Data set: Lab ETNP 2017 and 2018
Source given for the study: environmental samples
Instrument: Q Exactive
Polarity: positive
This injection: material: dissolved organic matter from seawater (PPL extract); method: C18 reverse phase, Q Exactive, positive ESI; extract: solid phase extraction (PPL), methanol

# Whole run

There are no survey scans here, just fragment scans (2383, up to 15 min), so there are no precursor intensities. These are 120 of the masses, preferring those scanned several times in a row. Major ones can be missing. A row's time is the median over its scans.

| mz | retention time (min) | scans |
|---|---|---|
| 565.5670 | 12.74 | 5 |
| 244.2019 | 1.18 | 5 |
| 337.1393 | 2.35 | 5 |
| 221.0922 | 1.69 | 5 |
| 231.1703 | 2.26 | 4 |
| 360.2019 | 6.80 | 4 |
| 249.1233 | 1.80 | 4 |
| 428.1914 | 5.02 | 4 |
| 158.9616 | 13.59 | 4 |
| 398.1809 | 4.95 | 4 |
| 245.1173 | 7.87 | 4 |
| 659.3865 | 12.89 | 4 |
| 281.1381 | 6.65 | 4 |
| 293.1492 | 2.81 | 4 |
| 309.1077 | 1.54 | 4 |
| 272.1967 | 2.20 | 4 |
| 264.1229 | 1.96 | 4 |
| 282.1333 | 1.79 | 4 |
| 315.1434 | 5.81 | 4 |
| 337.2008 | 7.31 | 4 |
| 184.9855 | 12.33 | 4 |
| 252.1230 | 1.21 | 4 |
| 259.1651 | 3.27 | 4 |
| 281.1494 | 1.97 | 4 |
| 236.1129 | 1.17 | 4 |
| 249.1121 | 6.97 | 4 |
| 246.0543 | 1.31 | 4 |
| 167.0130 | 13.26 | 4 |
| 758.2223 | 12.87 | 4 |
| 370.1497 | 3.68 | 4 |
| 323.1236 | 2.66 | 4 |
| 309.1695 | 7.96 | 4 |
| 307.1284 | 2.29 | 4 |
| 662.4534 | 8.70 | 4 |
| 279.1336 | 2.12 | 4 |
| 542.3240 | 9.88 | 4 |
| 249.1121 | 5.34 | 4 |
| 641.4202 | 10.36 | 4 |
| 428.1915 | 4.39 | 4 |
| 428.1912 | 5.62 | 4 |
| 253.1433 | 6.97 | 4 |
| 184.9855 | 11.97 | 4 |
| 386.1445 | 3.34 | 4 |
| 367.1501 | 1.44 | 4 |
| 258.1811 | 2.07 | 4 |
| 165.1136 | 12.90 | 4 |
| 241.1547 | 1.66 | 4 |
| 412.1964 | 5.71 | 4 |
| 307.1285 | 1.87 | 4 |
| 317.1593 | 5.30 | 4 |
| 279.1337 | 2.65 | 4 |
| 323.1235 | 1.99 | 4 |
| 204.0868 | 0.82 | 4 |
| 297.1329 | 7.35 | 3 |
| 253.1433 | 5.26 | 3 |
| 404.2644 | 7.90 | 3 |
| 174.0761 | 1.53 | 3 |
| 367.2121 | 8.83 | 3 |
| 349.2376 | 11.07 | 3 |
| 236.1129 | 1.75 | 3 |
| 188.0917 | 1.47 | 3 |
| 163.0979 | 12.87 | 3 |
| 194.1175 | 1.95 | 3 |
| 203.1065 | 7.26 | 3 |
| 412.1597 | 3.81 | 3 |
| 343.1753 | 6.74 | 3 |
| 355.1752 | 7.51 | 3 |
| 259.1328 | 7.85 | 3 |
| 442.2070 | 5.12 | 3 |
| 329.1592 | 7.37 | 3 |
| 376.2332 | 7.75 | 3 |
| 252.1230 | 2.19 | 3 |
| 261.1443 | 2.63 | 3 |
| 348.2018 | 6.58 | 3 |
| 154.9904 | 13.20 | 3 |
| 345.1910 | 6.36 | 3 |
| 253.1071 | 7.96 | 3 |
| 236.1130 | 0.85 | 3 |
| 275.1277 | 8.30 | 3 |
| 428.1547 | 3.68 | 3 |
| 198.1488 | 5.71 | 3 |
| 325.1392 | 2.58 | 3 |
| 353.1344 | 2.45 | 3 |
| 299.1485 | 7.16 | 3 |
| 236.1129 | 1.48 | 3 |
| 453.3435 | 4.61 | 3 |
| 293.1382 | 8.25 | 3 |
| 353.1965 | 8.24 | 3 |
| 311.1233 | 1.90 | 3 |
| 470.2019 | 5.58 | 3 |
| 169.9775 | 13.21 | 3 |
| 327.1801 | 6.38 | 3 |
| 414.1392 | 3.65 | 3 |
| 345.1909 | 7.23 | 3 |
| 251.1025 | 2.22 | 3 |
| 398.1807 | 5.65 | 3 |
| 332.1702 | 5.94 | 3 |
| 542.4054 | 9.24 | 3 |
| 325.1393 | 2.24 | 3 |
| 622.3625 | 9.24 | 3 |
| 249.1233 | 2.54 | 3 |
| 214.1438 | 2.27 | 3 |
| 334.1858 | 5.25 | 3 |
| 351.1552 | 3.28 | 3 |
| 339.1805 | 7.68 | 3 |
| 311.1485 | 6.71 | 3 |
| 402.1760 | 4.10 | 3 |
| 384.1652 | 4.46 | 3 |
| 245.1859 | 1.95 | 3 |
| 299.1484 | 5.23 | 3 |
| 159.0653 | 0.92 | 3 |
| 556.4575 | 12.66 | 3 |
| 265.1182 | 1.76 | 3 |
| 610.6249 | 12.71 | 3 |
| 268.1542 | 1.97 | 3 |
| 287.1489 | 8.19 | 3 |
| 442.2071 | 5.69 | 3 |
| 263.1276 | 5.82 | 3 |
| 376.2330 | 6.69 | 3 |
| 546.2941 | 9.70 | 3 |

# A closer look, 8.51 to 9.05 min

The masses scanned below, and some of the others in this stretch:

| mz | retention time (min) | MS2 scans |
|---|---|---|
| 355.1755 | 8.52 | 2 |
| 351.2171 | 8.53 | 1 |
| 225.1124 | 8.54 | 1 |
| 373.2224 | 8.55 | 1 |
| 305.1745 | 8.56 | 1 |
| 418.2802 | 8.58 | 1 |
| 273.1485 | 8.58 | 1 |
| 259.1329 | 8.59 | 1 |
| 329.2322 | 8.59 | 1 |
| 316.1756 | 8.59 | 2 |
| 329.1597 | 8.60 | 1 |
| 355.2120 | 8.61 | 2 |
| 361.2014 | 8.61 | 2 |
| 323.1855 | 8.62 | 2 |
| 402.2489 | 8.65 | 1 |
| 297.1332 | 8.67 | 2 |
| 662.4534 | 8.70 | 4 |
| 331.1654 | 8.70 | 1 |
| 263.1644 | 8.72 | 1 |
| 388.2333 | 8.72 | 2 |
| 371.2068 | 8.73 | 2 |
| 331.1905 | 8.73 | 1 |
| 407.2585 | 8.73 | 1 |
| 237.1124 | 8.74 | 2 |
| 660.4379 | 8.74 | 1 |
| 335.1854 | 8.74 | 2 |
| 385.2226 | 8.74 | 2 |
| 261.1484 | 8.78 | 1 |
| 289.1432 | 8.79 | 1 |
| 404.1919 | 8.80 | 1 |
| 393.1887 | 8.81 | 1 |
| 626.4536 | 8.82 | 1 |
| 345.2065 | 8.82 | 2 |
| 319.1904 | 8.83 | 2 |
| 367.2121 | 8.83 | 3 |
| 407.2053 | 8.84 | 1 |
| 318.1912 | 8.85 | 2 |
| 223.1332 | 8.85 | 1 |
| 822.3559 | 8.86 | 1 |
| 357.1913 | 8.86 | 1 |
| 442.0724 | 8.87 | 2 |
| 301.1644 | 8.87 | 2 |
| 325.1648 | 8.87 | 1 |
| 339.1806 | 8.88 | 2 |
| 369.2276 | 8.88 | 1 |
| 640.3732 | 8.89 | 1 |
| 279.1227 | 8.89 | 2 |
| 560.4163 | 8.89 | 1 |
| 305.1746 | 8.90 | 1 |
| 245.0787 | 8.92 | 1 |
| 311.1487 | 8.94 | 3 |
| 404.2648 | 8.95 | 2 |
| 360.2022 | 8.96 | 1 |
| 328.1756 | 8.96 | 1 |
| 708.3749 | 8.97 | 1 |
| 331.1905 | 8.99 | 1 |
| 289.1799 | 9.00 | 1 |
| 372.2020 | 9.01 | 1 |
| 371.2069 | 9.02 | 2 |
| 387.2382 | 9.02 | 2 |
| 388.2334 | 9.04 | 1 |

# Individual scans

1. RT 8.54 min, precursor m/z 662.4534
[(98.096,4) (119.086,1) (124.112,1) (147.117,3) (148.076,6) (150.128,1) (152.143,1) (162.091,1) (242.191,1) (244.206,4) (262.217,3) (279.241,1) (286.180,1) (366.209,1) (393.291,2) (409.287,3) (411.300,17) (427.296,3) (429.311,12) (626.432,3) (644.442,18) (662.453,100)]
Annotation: Best ion formula, uncertain: C40H60N3O5+.
Peak assignments: 98.096: C6H12N+; 119.086: C9H11+; 124.112: C8H14N+; 147.117: C11H15+; 148.076: C9H10NO+; 150.128: C10H16N+; 152.143: C10H18N+; 162.091: C10H12NO+; 242.191: C17H24N+; 244.206: C17H26N+; 262.217: C17H28NO+; 286.180: C18H24NO2+; 393.291: C26H37N2O+; 411.300: C26H39N2O2+; 427.296: C26H39N2O3+; 429.311: C26H41N2O3+; 626.432: C40H56N3O3+ (2 H2O lost); 644.442: C40H58N3O4+ (H2O lost); 662.453: precursor

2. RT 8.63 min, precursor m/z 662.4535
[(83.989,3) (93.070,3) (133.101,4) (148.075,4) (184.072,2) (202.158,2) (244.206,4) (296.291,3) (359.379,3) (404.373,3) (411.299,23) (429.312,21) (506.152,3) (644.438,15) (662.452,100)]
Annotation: Best ion formula, uncertain: C40H60N3O5+. A better scan would help confirm this.
Peak assignments: 93.070: C7H9+; 133.101: C10H13+; 148.075: C9H10NO+; 202.158: C14H20N+; 244.206: C17H26N+; 404.373: C23H50NO4+; 411.299: C26H39N2O2+; 429.312: C26H41N2O3+; 662.452: precursor

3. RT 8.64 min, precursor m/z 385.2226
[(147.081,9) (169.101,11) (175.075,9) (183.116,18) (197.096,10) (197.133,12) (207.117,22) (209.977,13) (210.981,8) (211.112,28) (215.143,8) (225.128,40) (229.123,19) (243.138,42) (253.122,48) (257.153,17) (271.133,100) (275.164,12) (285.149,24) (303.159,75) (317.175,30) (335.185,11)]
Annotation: Best ion formula, uncertain: C20H33O7+.
Peak assignments: 147.081: C10H11O+; 169.101: C13H13+; 175.075: C11H11O2+; 183.116: C14H15+; 197.096: C14H13O+; 197.133: C15H17+; 207.117: C16H15+; 211.112: C15H15O+; 253.122: C17H17O2+; 257.153: C17H21O2+; 271.133: C17H19O3+; 275.164: C17H23O3+; 285.149: C18H21O3+; 303.159: C18H23O4+; 317.175: C19H25O4+; 335.185: C19H27O5+

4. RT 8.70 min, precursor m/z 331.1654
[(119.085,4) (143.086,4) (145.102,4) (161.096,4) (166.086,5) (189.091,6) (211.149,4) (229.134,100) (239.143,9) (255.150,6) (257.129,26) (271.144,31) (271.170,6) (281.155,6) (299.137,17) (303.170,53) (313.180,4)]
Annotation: Likely formula C18H22N2O4 ([M+H]+, ion C18H23N2O4+).
Peak assignments: 119.085: C9H11+; 143.086: C11H11+ (C7H12N2O4 lost); 145.102: C11H13+ (C7H10N2O4 lost); 161.096: C11H13O+ (C7H10N2O3 lost); 166.086: C9H12NO2+ (C9H11NO2 lost); 189.091: C12H13O2+ (C6H10N2O2 lost); 211.149: C16H19+ (C2H4N2O4 lost); 229.134: C14H17N2O+ (C4H6O3 lost); 239.143: C17H19O+ (CH4N2O3 lost); 257.129: C15H17N2O2+ (C3H6O2 lost); 271.144: C16H19N2O2+ (C2H4O2 lost); 303.170: C17H23N2O3+ (CO lost)

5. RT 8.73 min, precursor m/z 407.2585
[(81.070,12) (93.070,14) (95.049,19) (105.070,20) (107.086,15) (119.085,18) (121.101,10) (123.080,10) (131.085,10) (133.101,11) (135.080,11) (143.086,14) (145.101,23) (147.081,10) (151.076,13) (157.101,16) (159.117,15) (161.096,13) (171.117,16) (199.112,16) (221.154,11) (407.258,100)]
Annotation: Best ion formula, uncertain: C27H35O3+.
Peak assignments: 81.070: C6H9+; 93.070: C7H9+; 95.049: C6H7O+; 105.070: C8H9+; 107.086: C8H11+; 119.085: C9H11+; 121.101: C9H13+; 123.080: C8H11O+; 131.085: C10H11+; 133.101: C10H13+; 135.080: C9H11O+; 143.086: C11H11+; 145.101: C11H13+; 147.081: C10H11O+; 151.076: C9H11O2+; 157.101: C12H13+; 159.117: C12H15+; 161.096: C11H13O+; 171.117: C13H15+; 199.112: C14H15O+; 221.154: C14H21O2+ (C13H14O lost); 407.258: precursor

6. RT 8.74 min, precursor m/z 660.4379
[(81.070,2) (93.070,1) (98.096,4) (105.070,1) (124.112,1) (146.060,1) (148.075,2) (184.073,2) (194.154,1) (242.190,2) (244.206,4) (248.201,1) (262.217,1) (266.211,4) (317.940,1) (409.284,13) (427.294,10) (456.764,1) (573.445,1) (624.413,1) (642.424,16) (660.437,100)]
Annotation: Best ion formula, uncertain: C40H58N3O5+.
Peak assignments: 81.070: C6H9+; 93.070: C7H9+; 98.096: C6H12N+; 105.070: C8H9+; 124.112: C8H14N+; 146.060: C9H8NO+; 148.075: C9H10NO+; 194.154: C12H20NO+; 242.190: C17H24N+; 244.206: C17H26N+; 248.201: C16H26NO+; 262.217: C17H28NO+; 266.211: C16H28NO2+; 409.284: C26H37N2O2+; 427.294: C26H39N2O3+; 642.424: C40H56N3O4+ (H2O lost); 660.437: precursor

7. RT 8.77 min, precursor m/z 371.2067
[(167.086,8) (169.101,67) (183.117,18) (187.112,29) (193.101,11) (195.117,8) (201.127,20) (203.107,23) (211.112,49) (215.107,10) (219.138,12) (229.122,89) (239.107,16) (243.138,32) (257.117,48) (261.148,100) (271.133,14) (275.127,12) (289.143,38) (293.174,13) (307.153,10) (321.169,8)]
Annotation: Likely formula C19H30O7 ([M+H]+, ion C19H31O7+).
Peak assignments: 167.086: C13H11+; 169.101: C13H13+; 183.117: C14H15+; 187.112: C13H15O+; 193.101: C15H13+; 195.117: C15H15+; 201.127: C14H17O+; 203.107: C13H15O2+; 219.138: C14H19O2+ (C5H12O5 lost); 239.107: C16H15O2+; 243.138: C16H19O2+; 257.117: C16H17O3+; 261.148: C16H21O3+; 271.133: C17H19O3+; 275.127: C16H19O4+; 289.143: C17H21O4+; 293.174: C17H25O4+ (C2H6O3 lost); 307.153: C17H23O5+; 321.169: C18H25O5+

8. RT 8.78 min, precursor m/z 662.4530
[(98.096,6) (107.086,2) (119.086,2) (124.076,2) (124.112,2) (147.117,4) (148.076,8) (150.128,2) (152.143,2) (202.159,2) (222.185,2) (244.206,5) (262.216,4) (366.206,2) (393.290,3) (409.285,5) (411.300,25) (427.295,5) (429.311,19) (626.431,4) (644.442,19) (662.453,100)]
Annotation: Best ion formula, uncertain: C40H60N3O5+.
Peak assignments: 98.096: C6H12N+; 107.086: C8H11+; 119.086: C9H11+; 124.076: C7H10NO+; 124.112: C8H14N+; 147.117: C11H15+; 148.076: C9H10NO+; 150.128: C10H16N+; 152.143: C10H18N+; 202.159: C14H20N+; 222.185: C14H24NO+; 244.206: C17H26N+; 262.216: C17H28NO+; 366.206: C23H28NO3+; 393.290: C26H37N2O+; 409.285: C26H37N2O2+; 411.300: C26H39N2O2+; 427.295: C26H39N2O3+; 429.311: C26H41N2O3+; 626.431: C40H56N3O3+ (2 H2O lost); 644.442: C40H58N3O4+ (H2O lost); 662.453: precursor

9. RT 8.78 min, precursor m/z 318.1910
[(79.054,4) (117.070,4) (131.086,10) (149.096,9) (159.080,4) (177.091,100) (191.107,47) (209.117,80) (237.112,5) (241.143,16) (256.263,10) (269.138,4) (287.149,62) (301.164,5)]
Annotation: Likely formula C15H24O6 ([M+NH4]+, ion C15H28NO6+). Likely class: Fatty Acyls.
Peak assignments: 79.054: C6H7+; 117.070: C9H9+; 131.086: C10H11+; 149.096: C10H13O+; 159.080: C11H11O+; 191.107: C12H15O2+; 209.117: C12H17O3+; 237.112: C13H17O4+; 241.143: C13H21O4+ (C2H7NO2 lost); 269.138: C14H21O5+; 287.149: C14H23O6+ (CH5N lost); 301.164: C15H25O6+ (NH3 lost)

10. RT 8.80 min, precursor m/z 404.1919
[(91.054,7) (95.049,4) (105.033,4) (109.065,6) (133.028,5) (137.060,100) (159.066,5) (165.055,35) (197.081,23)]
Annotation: Best ion formula, uncertain: C18H30NO9+.
Peak assignments: 91.054: C7H7+; 95.049: C6H7O+; 105.033: C7H5O+; 109.065: C7H9O+; 133.028: C8H5O2+; 137.060: C8H9O2+; 159.066: C7H11O4+; 165.055: C9H9O3+; 197.081: C10H13O4+

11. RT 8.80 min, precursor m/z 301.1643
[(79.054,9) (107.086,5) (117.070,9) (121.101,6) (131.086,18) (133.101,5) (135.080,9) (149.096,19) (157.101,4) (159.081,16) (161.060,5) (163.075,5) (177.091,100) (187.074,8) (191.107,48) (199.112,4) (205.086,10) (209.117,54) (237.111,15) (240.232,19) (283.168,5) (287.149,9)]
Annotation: Appears at about the same time as scan 9, and together they fit one molecule, C15H24O6, as [M+NH4]+ there and [M+H]+ here. So this ion is probably C15H25O6+.
Peak assignments: 79.054: C6H7+; 107.086: C8H11+ (C7H14O6 lost); 117.070: C9H9+; 121.101: C9H13+ (C6H12O6 lost); 131.086: C10H11+; 133.101: C10H13+ (C5H12O6 lost); 135.080: C9H11O+ (C6H14O5 lost); 149.096: C10H13O+ (C5H12O5 lost); 157.101: C12H13+; 159.081: C11H11O+; 161.060: C10H9O2+; 163.075: C10H11O2+; 187.074: C12H11O2+; 191.107: C12H15O2+; 199.112: C14H15O+; 205.086: C12H13O3+; 209.117: C12H17O3+ (C3H8O3 lost); 237.111: C13H17O4+; 287.149: C14H23O6+ (CH2 lost)

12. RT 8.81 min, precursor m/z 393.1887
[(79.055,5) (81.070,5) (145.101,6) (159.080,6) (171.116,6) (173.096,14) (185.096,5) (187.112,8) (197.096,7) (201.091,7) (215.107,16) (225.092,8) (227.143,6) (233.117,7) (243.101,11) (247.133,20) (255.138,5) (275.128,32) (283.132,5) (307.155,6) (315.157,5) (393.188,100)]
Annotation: Likely formula C19H30O7 ([M+Na]+, ion C19H30NaO7+). This ion alone may not settle the call.
Peak assignments: 79.055: C6H7+; 81.070: C6H9+; 145.101: C11H13+; 159.080: C11H11O+; 171.116: C13H15+; 173.096: C12H13O+; 185.096: C13H13O+; 187.112: C13H15O+; 197.096: C14H13O+; 201.091: C13H13O2+; 215.107: C14H15O2+; 227.143: C16H19O+; 233.117: C14H17O3+; 247.133: C15H19O3+; 255.138: C17H19O2+; 275.128: C16H19O4+; 283.132: C18H19O3+; 315.157: C17H24NaO4+ (C2H6O3 lost); 393.188: precursor

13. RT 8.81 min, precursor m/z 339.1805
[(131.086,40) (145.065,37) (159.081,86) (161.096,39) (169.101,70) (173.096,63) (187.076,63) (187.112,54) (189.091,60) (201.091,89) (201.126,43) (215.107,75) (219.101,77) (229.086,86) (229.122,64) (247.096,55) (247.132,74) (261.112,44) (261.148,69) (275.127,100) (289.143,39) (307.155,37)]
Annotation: Likely formula C18H26O6 ([M+H]+, ion C18H27O6+).
Peak assignments: 131.086: C10H11+; 145.065: C10H9O+ (C8H18O5 lost); 159.081: C11H11O+ (C7H16O5 lost); 161.096: C11H13O+ (C7H14O5 lost); 169.101: C13H13+; 173.096: C12H13O+ (C6H14O5 lost); 187.112: C13H15O+ (C5H12O5 lost); 189.091: C12H13O2+ (C6H14O4 lost); 201.126: C14H17O+ (C4H10O5 lost); 219.101: C13H15O3+ (C5H12O3 lost); 229.122: C15H17O2+; 247.132: C15H19O3+ (C3H8O3 lost); 261.112: C15H17O4+; 261.148: C16H21O3+ (C2H6O3 lost); 275.127: C16H19O4+; 289.143: C17H21O4+; 307.155: C17H23O5+ (CH4O lost)

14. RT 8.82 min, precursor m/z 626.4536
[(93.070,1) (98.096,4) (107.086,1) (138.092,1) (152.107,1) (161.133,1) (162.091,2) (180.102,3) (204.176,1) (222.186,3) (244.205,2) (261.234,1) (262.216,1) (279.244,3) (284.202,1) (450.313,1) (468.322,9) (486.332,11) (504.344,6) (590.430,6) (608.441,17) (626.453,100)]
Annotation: Best ion formula, uncertain: C37H60N3O5+.
Peak assignments: 93.070: C7H9+; 98.096: C6H12N+; 107.086: C8H11+; 138.092: C8H12NO+; 152.107: C9H14NO+; 161.133: C12H17+; 162.091: C10H12NO+; 180.102: C10H14NO2+; 222.186: C14H24NO+; 262.216: C17H28NO+; 279.244: C17H31N2O+; 284.202: C19H26NO+; 468.322: C28H42N3O3+ (C9H18O2 lost); 486.332: C28H44N3O4+ (C9H16O lost); 504.344: C28H46N3O5+ (C9H14 lost); 590.430: C37H56N3O3+ (2 H2O lost); 608.441: C37H58N3O4+ (H2O lost); 626.453: precursor
Candidates for C37H59N3O5 [M+H]+, with the chance of each: CCCCCC1C=CC(CCCCCC(C(=O)O)C(O)C2C=CC3C(Cc4ccnc(N)c4)C(CNCC)CC3(O)C2)C(O)C1 (0.09); CCCCCC1C=CC(CCCCCC(C(=O)O)C(O)CCC2(O)CC(CC3=CCNC(N)=C3)CC2Cc2ccc[nH]2)C(O)C1 (0.08); none of these (0.83)

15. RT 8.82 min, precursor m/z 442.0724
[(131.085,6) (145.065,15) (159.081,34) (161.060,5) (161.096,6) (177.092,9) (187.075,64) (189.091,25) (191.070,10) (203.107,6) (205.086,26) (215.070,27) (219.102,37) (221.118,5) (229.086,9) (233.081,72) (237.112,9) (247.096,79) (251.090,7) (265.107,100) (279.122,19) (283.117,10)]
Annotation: Candidate ion formulas, none certain: C19H21ClNO7S+ 0.39. Small ions: 131.085 C10H11+.

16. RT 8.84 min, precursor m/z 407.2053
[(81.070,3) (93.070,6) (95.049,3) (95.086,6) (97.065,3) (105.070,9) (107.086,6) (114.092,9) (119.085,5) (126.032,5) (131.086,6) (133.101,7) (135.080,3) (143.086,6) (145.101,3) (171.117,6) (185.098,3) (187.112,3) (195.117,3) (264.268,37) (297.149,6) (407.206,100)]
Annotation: Likely formula C22H30O7 ([M+H]+, ion C22H31O7+). A better scan would help confirm this.
Peak assignments: 81.070: C6H9+; 93.070: C7H9+; 95.049: C6H7O+; 95.086: C7H11+; 97.065: C6H9O+; 105.070: C8H9+; 107.086: C8H11+; 119.085: C9H11+; 126.032: C6H6O3+•; 131.086: C10H11+; 133.101: C10H13+; 135.080: C9H11O+; 143.086: C11H11+; 145.101: C11H13+; 171.117: C13H15+; 187.112: C13H15O+; 195.117: C15H15+; 297.149: C19H21O3+; 407.206: precursor

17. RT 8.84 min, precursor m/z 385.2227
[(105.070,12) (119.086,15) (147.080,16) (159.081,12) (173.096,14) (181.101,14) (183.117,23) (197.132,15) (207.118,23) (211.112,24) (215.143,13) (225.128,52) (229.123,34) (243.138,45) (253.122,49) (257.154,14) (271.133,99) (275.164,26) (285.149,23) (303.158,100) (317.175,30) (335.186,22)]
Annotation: Best ion formula, uncertain: C20H33O7+.
Peak assignments: 105.070: C8H9+; 119.086: C9H11+; 147.080: C10H11O+; 159.081: C11H11O+; 173.096: C12H13O+; 181.101: C14H13+; 183.117: C14H15+; 197.132: C15H17+; 211.112: C15H15O+; 253.122: C17H17O2+; 257.154: C17H21O2+; 271.133: C17H19O3+; 275.164: C17H23O3+; 285.149: C18H21O3+; 303.158: C18H23O4+; 317.175: C19H25O4+; 335.186: C19H27O5+

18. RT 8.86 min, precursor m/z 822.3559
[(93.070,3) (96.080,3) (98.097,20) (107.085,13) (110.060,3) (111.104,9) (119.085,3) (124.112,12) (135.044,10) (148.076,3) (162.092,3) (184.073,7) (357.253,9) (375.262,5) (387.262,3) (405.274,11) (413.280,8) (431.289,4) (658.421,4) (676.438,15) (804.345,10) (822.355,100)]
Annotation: Neutral losses: H2O to 804.345. Small ions: 124.112 C8H14N+, 119.085 C9H11+, 110.060 C6H8NO+, 107.085 C8H11+, 98.097 C6H12N+, 96.080 C6H10N+, 93.070 C7H9+.

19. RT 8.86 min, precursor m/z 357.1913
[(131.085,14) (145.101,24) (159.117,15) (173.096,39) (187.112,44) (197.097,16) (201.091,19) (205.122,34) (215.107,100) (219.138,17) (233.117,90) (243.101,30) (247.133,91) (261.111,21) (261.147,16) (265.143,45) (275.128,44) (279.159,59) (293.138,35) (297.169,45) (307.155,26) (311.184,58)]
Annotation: Likely formula C18H28O7 ([M+H]+, ion C18H29O7+).
Peak assignments: 131.085: C10H11+; 145.101: C11H13+; 159.117: C12H15+ (C6H14O7 lost); 173.096: C12H13O+; 187.112: C13H15O+; 205.122: C13H17O2+ (C5H12O5 lost); 219.138: C14H19O2+ (C4H10O5 lost); 243.101: C15H15O3+; 247.133: C15H19O3+; 261.111: C15H17O4+; 265.143: C15H21O4+ (C3H8O3 lost); 275.128: C16H19O4+; 279.159: C16H23O4+ (C2H6O3 lost); 293.138: C16H21O5+; 297.169: C16H25O5+ (C2H4O2 lost); 307.155: C17H23O5+; 311.184: C17H27O5+ (CH2O2 lost)

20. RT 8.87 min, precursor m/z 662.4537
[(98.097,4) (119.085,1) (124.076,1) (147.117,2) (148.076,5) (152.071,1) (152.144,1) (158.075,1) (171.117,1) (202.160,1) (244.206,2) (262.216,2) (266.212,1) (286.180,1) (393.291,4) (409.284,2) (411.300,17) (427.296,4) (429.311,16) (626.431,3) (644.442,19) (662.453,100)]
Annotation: Best ion formula, uncertain: C40H60N3O5+.
Peak assignments: 98.097: C6H12N+; 119.085: C9H11+; 124.076: C7H10NO+; 147.117: C11H15+; 148.076: C9H10NO+; 152.071: C8H10NO2+; 152.144: C10H18N+; 171.117: C13H15+; 202.160: C14H20N+; 244.206: C17H26N+; 262.216: C17H28NO+; 266.212: C16H28NO2+; 286.180: C18H24NO2+; 393.291: C26H37N2O+; 409.284: C26H37N2O2+; 411.300: C26H39N2O2+; 427.296: C26H39N2O3+; 429.311: C26H41N2O3+; 626.431: C40H56N3O3+ (2 H2O lost); 644.442: C40H58N3O4+ (H2O lost); 662.453: precursor

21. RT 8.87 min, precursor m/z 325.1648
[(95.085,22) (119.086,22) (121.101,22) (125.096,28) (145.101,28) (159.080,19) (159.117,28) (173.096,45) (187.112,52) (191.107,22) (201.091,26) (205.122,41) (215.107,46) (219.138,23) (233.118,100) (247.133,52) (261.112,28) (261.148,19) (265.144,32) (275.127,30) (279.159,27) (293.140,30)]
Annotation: Likely formula C17H24O6 ([M+H]+, ion C17H25O6+).
Peak assignments: 95.085: C7H11+; 119.086: C9H11+; 121.101: C9H13+; 125.096: C8H13O+; 145.101: C11H13+ (C6H12O6 lost); 159.080: C11H11O+ (C6H14O5 lost); 159.117: C12H15+ (C5H10O6 lost); 173.096: C12H13O+ (C5H12O5 lost); 187.112: C13H15O+ (C4H10O5 lost); 191.107: C12H15O2+ (C5H10O4 lost); 205.122: C13H17O2+ (C4H8O4 lost); 215.107: C14H15O2+; 219.138: C14H19O2+ (C3H6O4 lost); 233.118: C14H17O3+ (C3H8O3 lost); 247.133: C15H19O3+ (C2H6O3 lost); 261.112: C15H17O4+; 261.148: C16H21O3+ (CH2O2 + H2O lost); 265.144: C15H21O4+ (C2H4O2 lost); 275.127: C16H19O4+; 279.159: C16H23O4+ (CH2O2 lost)

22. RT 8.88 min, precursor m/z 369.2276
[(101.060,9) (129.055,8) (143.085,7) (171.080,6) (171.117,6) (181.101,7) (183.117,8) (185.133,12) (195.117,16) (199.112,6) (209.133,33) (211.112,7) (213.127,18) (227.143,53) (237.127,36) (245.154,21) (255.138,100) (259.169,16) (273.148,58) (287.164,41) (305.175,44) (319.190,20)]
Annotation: Likely formula C20H32O6 ([M+H]+, ion C20H33O6+).
Peak assignments: 101.060: C5H9O2+; 129.055: C6H9O3+; 143.085: C11H11+; 171.080: C12H11O+; 171.117: C13H15+; 181.101: C14H13+; 183.117: C14H15+; 185.133: C14H17+; 195.117: C15H15+; 199.112: C14H15O+; 237.127: C17H17O+; 255.138: C17H19O2+; 259.169: C17H23O2+; 273.148: C17H21O3+; 287.164: C18H23O3+; 305.175: C18H25O4+; 319.190: C19H27O4+

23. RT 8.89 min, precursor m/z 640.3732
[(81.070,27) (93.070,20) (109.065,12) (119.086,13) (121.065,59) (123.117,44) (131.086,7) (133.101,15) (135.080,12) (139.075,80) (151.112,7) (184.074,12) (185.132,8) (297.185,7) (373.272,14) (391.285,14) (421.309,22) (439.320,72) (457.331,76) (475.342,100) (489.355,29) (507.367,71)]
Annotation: Small ions: 151.112 C10H15O+, 135.080 C9H11O+, 133.101 C10H13+, 131.086 C10H11+, 123.117 C9H15+, 121.065 C8H9O+, 119.086 C9H11+, 109.065 C7H9O+, 93.070 C7H9+, 81.070 C6H9+.

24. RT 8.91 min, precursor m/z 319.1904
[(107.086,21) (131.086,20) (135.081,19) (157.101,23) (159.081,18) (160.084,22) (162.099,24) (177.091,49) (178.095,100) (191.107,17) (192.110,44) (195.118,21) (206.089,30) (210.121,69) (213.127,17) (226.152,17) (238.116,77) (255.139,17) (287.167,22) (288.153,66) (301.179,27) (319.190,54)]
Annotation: Best ion formula, uncertain: C19H27O4+.

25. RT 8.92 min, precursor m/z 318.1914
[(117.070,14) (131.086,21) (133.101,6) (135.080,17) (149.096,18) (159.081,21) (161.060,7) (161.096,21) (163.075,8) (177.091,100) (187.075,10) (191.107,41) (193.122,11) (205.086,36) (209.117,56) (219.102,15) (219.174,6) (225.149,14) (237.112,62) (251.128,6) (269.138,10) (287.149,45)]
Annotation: Likely formula C15H24O6 ([M+NH4]+, ion C15H28NO6+). Likely class: Fatty Acyls.
Peak assignments: 117.070: C9H9+; 131.086: C10H11+; 133.101: C10H13+; 135.080: C9H11O+; 149.096: C10H13O+; 159.081: C11H11O+; 161.060: C10H9O2+; 161.096: C11H13O+; 163.075: C10H11O2+; 187.075: C12H11O2+; 191.107: C12H15O2+; 193.122: C12H17O2+; 205.086: C12H13O3+; 209.117: C12H17O3+; 219.102: C13H15O3+; 225.149: C13H21O3+ (C2H7NO3 lost); 237.112: C13H17O4+; 251.128: C14H19O4+; 269.138: C14H21O5+; 287.149: C14H23O6+ (CH5N lost)

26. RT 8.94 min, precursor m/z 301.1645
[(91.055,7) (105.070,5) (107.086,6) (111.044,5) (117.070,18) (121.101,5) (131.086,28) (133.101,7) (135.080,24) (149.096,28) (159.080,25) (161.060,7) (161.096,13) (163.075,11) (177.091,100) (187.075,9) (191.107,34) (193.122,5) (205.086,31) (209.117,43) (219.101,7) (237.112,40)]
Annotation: Comes out with scan 9, and the two masses fit one molecule, C15H24O6, as [M+NH4]+ there and [M+H]+ here. The ion is then C15H25O6+.
Peak assignments: 91.055: C7H7+; 105.070: C8H9+ (C7H16O6 lost); 107.086: C8H11+ (C7H14O6 lost); 111.044: C6H7O2+ (C9H18O4 lost); 117.070: C9H9+; 121.101: C9H13+ (C6H12O6 lost); 131.086: C10H11+; 133.101: C10H13+ (C5H12O6 lost); 135.080: C9H11O+ (C6H14O5 lost); 149.096: C10H13O+ (C5H12O5 lost); 159.080: C11H11O+; 161.060: C10H9O2+; 161.096: C11H13O+; 163.075: C10H11O2+; 187.075: C12H11O2+; 191.107: C12H15O2+; 193.122: C12H17O2+ (C3H8O4 lost); 205.086: C12H13O3+; 209.117: C12H17O3+ (C3H8O3 lost); 219.101: C13H15O3+; 237.112: C13H17O4+

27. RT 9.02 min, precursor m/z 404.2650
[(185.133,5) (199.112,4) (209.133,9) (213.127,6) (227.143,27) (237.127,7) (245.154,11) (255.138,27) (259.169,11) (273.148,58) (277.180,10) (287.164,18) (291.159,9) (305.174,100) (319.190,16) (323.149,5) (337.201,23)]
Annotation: Likely formula C20H34O7 ([M+NH4]+, ion C20H38NO7+).
Peak assignments: 185.133: C14H17+; 199.112: C14H15O+; 209.133: C16H17+; 213.127: C15H17O+; 259.169: C17H23O2+; 273.148: C17H21O3+; 277.180: C17H25O3+; 287.164: C18H23O3+; 291.159: C17H23O4+; 305.174: C18H25O4+; 319.190: C19H27O4+; 337.201: C19H29O5+

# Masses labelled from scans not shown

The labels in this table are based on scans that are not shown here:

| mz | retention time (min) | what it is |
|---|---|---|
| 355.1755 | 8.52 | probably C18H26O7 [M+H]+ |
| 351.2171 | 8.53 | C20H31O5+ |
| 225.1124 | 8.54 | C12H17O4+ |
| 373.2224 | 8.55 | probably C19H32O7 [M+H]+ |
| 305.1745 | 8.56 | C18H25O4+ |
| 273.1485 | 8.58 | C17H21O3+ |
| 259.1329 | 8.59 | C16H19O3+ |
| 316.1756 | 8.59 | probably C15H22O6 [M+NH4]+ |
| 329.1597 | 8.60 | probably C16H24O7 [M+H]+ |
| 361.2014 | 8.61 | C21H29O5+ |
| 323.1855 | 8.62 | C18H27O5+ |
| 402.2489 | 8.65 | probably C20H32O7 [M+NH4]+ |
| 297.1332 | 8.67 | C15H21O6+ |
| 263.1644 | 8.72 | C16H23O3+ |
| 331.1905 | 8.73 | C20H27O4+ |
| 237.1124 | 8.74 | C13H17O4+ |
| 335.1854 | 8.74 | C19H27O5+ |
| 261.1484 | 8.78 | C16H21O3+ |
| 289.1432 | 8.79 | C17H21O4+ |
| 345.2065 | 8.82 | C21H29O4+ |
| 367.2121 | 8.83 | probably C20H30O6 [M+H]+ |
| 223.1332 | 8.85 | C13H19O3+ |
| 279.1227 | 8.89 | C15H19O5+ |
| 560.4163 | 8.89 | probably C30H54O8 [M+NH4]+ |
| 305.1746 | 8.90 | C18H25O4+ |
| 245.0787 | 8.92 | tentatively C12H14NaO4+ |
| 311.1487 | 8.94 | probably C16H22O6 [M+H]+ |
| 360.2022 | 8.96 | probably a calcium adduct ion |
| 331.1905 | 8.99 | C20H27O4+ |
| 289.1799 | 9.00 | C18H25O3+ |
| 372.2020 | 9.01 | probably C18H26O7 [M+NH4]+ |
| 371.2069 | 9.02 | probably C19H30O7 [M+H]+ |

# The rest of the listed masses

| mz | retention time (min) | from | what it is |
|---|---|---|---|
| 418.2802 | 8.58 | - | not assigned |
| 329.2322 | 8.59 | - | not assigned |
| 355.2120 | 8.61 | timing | probably [M+H-H2O]+ of the molecule that gives 373.2224 (C19H32O7) |
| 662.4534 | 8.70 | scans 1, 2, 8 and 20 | tentatively C40H60N3O5+ |
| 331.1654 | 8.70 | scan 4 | probably C18H22N2O4 [M+H]+ |
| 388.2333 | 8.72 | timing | probably [M+NH4]+ of the molecule that gives 371.2068 (C19H30O7) |
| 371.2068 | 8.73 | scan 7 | probably C19H30O7 [M+H]+ |
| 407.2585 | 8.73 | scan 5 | tentatively C27H35O3+ |
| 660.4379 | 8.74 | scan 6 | tentatively C40H58N3O5+ |
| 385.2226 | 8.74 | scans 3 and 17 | tentatively C20H33O7+ |
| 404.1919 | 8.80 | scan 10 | tentatively C18H30NO9+ |
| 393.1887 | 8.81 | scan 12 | probably C19H30O7 [M+Na]+ |
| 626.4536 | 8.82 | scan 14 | tentatively C37H60N3O5+ |
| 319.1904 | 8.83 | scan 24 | tentatively C19H27O4+ |
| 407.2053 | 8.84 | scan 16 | probably C22H30O7 [M+H]+ |
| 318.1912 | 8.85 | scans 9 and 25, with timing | probably [M+NH4]+ of the molecule that gives 301.1644 (C15H24O6) |
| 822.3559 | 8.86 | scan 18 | not assigned |
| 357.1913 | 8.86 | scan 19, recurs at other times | probably C18H28O7 [M+H]+ (perhaps background, or a peak's tail) |
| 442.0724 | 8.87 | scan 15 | not assigned |
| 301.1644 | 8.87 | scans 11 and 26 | probably C15H24O6 [M+H]+ |
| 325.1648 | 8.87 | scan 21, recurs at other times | probably C17H24O6 [M+H]+ (perhaps background, or a peak's tail) |
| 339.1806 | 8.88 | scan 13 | probably C18H26O6 [M+H]+ |
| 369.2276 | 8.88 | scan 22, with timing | probably [M+H-H2O]+ of the molecule that gives 404.2648 (C20H34O7) |
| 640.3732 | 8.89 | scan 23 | not assigned |
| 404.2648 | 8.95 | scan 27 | probably C20H34O7 [M+NH4]+ |
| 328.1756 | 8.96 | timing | probably [M+NH4]+ of the molecule that gives 311.1487 (C16H22O6) |
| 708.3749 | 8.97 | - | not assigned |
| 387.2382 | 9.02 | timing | probably [M+H]+ of the molecule that gives 404.2648 (C20H34O7) |
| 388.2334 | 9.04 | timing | probably [M+NH4]+ of the molecule that gives 371.2069 (C19H30O7) |

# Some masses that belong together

- At 8.55 min, 2 masses probably come from one molecule, C19H32O7: 373.2224 [M+H]+ and 355.2120 [M+H-H2O]+.
- At 8.73 min, 2 masses probably come from one molecule, C19H30O7: 371.2068 [M+H]+ and 388.2333 [M+NH4]+.
- At 8.87 min, 2 masses probably come from one molecule, C15H24O6: 301.1644 [M+H]+ and 318.1912 [M+NH4]+.
- At 8.94 min, 2 masses probably come from one molecule, C16H22O6: 311.1487 [M+H]+ and 328.1756 [M+NH4]+.
- At 8.95 min, 3 masses probably come from one molecule, C20H34O7: 404.2648 [M+NH4]+, 387.2382 [M+H]+ and 369.2276 [M+H-H2O]+.
- At 9.02 min, 2 masses probably come from one molecule, C19H30O7: 371.2069 [M+H]+ and 388.2334 [M+NH4]+.